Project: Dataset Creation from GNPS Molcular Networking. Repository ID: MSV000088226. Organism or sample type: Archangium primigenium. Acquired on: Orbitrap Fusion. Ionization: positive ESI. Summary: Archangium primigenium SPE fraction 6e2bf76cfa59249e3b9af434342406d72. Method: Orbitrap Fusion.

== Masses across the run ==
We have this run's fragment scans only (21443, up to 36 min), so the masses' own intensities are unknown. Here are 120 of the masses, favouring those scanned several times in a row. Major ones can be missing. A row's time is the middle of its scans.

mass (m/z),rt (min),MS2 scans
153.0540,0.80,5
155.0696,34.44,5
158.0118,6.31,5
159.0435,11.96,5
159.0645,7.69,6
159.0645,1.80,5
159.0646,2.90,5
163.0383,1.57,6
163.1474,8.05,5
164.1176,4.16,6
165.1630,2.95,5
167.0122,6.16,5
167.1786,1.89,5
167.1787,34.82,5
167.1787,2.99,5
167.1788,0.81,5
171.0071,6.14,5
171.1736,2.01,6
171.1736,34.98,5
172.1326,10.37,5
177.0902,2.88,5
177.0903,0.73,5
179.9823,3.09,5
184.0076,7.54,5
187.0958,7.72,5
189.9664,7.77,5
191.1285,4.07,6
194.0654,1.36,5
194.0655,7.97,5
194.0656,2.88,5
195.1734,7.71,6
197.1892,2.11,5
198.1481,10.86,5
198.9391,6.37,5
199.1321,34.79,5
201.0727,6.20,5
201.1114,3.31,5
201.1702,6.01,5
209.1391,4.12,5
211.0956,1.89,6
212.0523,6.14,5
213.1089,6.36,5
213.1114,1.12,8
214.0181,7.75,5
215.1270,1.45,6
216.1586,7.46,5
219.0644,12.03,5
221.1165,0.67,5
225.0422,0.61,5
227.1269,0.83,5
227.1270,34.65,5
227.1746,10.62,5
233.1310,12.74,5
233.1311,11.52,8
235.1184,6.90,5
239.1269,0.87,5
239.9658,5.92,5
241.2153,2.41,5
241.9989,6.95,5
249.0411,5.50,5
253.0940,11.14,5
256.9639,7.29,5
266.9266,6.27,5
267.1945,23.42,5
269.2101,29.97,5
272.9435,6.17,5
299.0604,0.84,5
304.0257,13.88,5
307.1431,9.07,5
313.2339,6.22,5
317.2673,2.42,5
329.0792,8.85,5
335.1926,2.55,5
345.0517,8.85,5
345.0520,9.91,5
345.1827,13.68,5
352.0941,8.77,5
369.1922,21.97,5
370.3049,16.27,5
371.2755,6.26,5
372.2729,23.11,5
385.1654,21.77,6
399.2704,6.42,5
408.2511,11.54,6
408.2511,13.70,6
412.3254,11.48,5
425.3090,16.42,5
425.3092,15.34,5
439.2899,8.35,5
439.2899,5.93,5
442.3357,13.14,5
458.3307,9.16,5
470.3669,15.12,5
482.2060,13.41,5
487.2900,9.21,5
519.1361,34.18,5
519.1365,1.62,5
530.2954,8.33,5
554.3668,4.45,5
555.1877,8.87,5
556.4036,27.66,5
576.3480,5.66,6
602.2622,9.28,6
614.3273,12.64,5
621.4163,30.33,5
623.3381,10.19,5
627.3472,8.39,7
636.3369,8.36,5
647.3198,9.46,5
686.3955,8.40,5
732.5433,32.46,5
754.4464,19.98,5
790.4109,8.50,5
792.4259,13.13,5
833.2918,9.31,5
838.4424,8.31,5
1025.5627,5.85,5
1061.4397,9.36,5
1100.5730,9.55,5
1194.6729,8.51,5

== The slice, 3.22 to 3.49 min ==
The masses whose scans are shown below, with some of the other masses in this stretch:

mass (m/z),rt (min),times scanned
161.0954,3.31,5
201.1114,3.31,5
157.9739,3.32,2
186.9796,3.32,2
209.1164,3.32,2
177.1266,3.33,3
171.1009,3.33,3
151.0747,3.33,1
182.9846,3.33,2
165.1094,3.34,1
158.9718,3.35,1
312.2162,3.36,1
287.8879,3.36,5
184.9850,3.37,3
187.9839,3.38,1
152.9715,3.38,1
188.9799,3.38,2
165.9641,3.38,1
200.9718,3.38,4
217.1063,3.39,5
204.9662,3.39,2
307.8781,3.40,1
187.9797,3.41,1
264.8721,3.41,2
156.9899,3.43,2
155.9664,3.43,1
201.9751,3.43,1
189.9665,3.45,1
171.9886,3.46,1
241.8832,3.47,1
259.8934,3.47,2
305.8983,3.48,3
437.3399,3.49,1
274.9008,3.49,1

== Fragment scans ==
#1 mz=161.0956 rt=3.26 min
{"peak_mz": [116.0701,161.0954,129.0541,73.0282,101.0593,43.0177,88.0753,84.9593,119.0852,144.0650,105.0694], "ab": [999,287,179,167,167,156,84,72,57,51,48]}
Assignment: Tentative composition C11H13O+. This spectrum alone may not be enough to confirm it. Much of the strong signal is not assigned to this ion.

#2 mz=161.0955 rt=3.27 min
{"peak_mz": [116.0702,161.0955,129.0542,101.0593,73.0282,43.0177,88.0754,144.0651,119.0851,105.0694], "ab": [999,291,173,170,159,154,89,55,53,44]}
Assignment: Tentative composition C11H13O+. This spectrum alone may not be enough to confirm it. Much of the strong signal is not assigned to this ion.

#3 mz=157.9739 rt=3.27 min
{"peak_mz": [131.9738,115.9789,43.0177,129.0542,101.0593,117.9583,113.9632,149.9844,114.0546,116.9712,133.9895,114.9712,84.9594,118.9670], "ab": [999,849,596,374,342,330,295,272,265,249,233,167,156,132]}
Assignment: Likely inorganic or metal-containing ion. This scan alone may not settle the call. (p = 0.78)

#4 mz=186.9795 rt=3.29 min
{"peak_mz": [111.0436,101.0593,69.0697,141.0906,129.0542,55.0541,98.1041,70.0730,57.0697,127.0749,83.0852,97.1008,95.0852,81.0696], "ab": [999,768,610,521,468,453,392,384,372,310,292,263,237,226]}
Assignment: Likely inorganic or metal-containing ion. This scan alone may not settle the call. (p = 0.78)

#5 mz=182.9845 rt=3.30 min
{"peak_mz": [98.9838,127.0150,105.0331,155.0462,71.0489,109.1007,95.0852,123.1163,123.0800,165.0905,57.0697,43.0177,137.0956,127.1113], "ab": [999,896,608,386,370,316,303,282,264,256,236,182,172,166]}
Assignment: Likely inorganic or metal-containing ion. This scan alone may not settle the call. (p = 0.78)

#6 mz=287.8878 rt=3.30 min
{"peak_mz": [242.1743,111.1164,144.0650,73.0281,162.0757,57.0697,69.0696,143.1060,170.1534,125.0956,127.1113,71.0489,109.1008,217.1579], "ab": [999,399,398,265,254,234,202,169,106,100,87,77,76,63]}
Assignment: Likely inorganic or metal-containing ion. This scan alone may not settle the call. (p = 0.78)

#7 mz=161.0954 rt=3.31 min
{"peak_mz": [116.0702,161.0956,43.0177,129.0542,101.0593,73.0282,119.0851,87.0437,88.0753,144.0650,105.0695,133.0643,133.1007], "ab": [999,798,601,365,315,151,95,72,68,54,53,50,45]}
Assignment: Tentative composition C11H13O+. This spectrum alone may not be enough to confirm it. Much of the strong signal is not assigned to this ion.

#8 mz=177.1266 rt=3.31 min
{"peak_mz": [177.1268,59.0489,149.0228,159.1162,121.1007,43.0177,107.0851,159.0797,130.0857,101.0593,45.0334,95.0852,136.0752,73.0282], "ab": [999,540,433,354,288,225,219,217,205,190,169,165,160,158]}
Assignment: Ion C12H17O+, likely [M+H]+ of C12H16O; structure open. (p = 0.75).
Fragment ions: 43.0177 C2H3O+; 45.0334 C2H5O+; 59.0489 C3H7O+; 95.0852 C7H11+; 107.0851 C8H11+; 121.1007 C9H13+; 159.1162 C12H15+; 177.1268 C12H17O+ precursor

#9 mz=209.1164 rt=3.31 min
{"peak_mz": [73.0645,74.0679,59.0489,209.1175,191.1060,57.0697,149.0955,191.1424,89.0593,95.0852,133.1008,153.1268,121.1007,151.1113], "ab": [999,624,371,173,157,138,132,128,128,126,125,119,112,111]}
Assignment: Ion C12H17O3+, likely [M+H]+ of C12H16O3; structure open. (p = 0.85).
Fragment ions: 57.0697 C4H9+; 59.0489 C3H7O+; 73.0645 C4H9O+; 95.0852 C7H11+; 121.1007 C9H13+; 133.1008 C10H13+; 149.0955 C10H13O+; 151.1113 C10H15O+; 153.1268 C10H17O+; 191.1060 C12H15O2+; 209.1175 C12H17O3+ precursor

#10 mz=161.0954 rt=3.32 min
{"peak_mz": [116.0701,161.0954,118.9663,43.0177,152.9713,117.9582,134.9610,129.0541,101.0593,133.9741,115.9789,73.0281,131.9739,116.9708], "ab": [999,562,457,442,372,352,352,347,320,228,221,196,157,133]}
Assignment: Tentative composition C11H13O+. This spectrum alone may not be enough to confirm it. Much of the strong signal is not assigned to this ion.

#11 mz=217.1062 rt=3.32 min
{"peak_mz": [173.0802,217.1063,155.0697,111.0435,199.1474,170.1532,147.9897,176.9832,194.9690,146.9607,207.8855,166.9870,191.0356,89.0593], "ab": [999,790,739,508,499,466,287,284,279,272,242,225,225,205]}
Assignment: Tentative composition C10H17O5+. Much of the strong signal is not assigned to this ion.

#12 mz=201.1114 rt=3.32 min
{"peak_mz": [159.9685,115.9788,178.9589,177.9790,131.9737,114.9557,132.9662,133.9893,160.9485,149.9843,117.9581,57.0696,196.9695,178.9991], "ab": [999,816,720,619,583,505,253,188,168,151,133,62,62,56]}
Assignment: Ion formula C10H17O4+; adduct and structure open. This scan alone may not settle the call. Much of the strong signal is not assigned to this ion.

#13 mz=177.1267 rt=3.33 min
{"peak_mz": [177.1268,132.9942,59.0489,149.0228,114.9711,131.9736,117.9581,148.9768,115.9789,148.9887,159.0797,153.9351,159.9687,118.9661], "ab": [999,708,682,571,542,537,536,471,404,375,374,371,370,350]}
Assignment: Ion formula C12H17O+; adduct and structure open. This scan alone may not settle the call. Much of the strong signal is not assigned to this ion.

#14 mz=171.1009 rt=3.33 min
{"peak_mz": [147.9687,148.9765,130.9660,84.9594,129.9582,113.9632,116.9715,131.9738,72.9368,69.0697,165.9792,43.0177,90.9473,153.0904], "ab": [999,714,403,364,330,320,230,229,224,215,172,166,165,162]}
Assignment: Ion C9H15O3+, likely [M+H]+ of C9H14O3; structure open. Much of the strong signal is not assigned to this ion.

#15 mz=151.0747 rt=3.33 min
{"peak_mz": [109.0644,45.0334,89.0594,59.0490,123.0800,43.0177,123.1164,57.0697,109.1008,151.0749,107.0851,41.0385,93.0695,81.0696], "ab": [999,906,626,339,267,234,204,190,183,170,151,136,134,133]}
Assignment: Ion C9H11O2+, likely [M+H]+ of C9H10O2; structure open. (p = 0.81).
Fragment ions: 41.0385 C3H5+; 43.0177 C2H3O+; 45.0334 C2H5O+; 59.0490 C3H7O+; 81.0696 C6H9+; 93.0695 C7H9+; 107.0851 C8H11+; 109.0644 C7H9O+; 123.0800 C8H11O+; 151.0749 C9H11O2+ precursor

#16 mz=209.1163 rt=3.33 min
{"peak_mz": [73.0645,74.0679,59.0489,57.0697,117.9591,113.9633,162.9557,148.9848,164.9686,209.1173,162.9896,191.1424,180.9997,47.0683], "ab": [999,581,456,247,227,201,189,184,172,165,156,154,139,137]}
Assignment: Tentative composition C12H17O3+. This spectrum alone may not be enough to confirm it.

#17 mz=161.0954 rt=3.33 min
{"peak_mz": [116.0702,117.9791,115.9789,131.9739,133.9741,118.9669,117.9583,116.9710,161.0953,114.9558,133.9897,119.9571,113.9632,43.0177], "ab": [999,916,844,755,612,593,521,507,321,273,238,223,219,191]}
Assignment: Ion formula C11H13O+; adduct and structure open. This ion alone may not settle the call. Much of the strong signal is not assigned to this ion.

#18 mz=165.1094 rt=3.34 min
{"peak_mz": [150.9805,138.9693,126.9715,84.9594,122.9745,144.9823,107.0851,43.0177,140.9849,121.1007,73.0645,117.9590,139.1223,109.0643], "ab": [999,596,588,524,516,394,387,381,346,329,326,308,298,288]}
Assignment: Unknown.

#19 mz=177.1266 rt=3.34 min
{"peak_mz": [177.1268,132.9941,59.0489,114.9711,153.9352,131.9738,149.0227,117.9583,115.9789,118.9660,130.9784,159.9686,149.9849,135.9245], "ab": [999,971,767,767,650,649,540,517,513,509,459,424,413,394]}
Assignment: Ion formula C12H17O+; adduct and structure open. This scan alone may not settle the call. Much of the strong signal is not assigned to this ion.

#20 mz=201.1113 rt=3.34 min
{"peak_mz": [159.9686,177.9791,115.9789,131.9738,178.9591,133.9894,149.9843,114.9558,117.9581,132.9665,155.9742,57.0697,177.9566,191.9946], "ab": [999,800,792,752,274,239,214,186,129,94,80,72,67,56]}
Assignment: Ion formula C10H17O4+; adduct and structure open. This scan alone may not settle the call. Much of the strong signal is not assigned to this ion.

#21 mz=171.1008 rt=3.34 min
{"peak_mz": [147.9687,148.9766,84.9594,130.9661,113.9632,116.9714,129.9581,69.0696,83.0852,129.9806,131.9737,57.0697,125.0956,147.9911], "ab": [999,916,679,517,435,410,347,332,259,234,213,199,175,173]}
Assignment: Ion C9H15O3+, likely [M+H]+ of C9H14O3; structure open. Much of the strong signal is not assigned to this ion.

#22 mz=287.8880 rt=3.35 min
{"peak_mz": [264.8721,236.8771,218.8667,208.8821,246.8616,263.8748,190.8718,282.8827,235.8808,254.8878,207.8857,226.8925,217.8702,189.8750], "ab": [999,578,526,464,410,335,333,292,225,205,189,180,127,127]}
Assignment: Likely inorganic or metal-containing ion. (p = 0.80)

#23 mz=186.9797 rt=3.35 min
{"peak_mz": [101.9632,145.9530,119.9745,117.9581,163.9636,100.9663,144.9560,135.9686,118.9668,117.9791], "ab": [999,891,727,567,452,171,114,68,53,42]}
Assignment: Likely inorganic or metal-containing ion. (p = 0.80)

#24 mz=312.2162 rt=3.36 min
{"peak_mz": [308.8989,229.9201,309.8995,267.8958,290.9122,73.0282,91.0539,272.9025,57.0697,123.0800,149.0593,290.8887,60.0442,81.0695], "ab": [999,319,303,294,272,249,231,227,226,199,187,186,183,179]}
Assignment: Small ions: 123.0800 C8H11O+, 91.0539 C7H7+, 81.0695 C6H9+, 73.0282 C3H5O2+, 60.0442 C2H6NO+, 57.0697 C4H9+.

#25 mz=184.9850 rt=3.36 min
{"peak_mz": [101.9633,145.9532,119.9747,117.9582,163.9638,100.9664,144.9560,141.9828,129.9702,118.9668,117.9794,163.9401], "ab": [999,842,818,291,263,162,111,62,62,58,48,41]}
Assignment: Likely inorganic or metal-containing ion. (p = 0.80)

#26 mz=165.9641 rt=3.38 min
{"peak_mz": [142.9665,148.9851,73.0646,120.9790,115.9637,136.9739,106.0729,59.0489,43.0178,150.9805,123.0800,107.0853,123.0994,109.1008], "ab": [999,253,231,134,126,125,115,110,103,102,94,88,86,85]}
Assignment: No confident match or formula.

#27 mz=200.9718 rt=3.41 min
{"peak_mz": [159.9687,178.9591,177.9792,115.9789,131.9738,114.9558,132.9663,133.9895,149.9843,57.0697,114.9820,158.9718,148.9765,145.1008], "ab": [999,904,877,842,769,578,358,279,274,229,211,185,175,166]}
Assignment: Likely inorganic or metal-containing ion. (p = 0.80)

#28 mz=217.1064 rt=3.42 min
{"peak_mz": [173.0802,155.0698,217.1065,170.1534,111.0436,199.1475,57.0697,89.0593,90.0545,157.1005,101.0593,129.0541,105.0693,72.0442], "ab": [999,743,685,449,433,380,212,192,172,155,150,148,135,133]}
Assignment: Tentative composition C10H17O5+. This scan alone may not settle the call. (p = 0.77).
Fragment ions: 57.0697 C4H9+; 89.0593 C4H9O2+; 101.0593 C5H9O2+; 105.0693 C8H9+; 111.0436 C6H7O2+; 129.0541 C6H9O3+; 155.0698 C8H11O3+; 173.0802 C8H13O4+; 217.1065 C10H17O5+ precursor

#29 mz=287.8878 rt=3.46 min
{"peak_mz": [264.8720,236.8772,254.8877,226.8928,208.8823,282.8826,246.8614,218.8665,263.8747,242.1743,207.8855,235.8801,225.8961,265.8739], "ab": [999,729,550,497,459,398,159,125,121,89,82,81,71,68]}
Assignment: Likely inorganic or metal-containing ion. (p = 0.80)

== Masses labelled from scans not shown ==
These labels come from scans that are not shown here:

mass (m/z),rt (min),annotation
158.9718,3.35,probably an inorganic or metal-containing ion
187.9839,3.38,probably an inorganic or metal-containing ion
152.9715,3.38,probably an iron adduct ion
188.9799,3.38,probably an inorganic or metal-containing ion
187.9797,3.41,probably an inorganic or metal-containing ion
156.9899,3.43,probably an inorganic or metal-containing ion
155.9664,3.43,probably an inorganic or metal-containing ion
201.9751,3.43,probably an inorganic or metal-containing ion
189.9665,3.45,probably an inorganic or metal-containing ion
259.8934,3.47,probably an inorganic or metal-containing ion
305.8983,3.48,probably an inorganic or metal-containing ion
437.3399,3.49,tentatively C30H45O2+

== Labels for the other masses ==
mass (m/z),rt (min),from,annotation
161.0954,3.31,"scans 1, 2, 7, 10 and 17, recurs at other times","tentatively C11H13O+ (the spectrum may be mixed) (perhaps background, or a peak's tail)"
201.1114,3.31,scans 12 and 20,probably C10H17O4+ (the spectrum may be mixed)
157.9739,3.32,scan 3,probably an inorganic or metal-containing ion
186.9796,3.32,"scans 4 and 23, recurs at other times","probably an inorganic or metal-containing ion (perhaps background, or a peak's tail)"
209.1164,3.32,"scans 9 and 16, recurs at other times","probably C12H16O3 [M+H]+ (perhaps background, or a peak's tail)"
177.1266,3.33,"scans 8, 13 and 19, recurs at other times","probably C12H16O [M+H]+ (perhaps background, or a peak's tail)"
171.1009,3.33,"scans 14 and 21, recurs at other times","probably C9H14O3 [M+H]+ (the spectrum may be mixed) (perhaps background, or a peak's tail)"
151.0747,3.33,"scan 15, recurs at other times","probably C9H10O2 [M+H]+ (perhaps background, or a peak's tail)"
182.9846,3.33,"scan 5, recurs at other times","probably an inorganic or metal-containing ion (perhaps background, or a peak's tail)"
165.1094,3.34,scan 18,unknown
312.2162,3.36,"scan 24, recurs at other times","unknown (perhaps background, or a peak's tail)"
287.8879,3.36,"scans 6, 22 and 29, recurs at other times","probably an inorganic or metal-containing ion (perhaps background, or a peak's tail)"
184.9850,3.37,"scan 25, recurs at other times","probably an inorganic or metal-containing ion (perhaps background, or a peak's tail)"
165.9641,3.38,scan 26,unknown
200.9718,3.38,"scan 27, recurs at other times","probably an inorganic or metal-containing ion (perhaps background, or a peak's tail)"
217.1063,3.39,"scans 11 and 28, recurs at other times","tentatively C10H17O5+ (the spectrum may be mixed) (perhaps background, or a peak's tail)"
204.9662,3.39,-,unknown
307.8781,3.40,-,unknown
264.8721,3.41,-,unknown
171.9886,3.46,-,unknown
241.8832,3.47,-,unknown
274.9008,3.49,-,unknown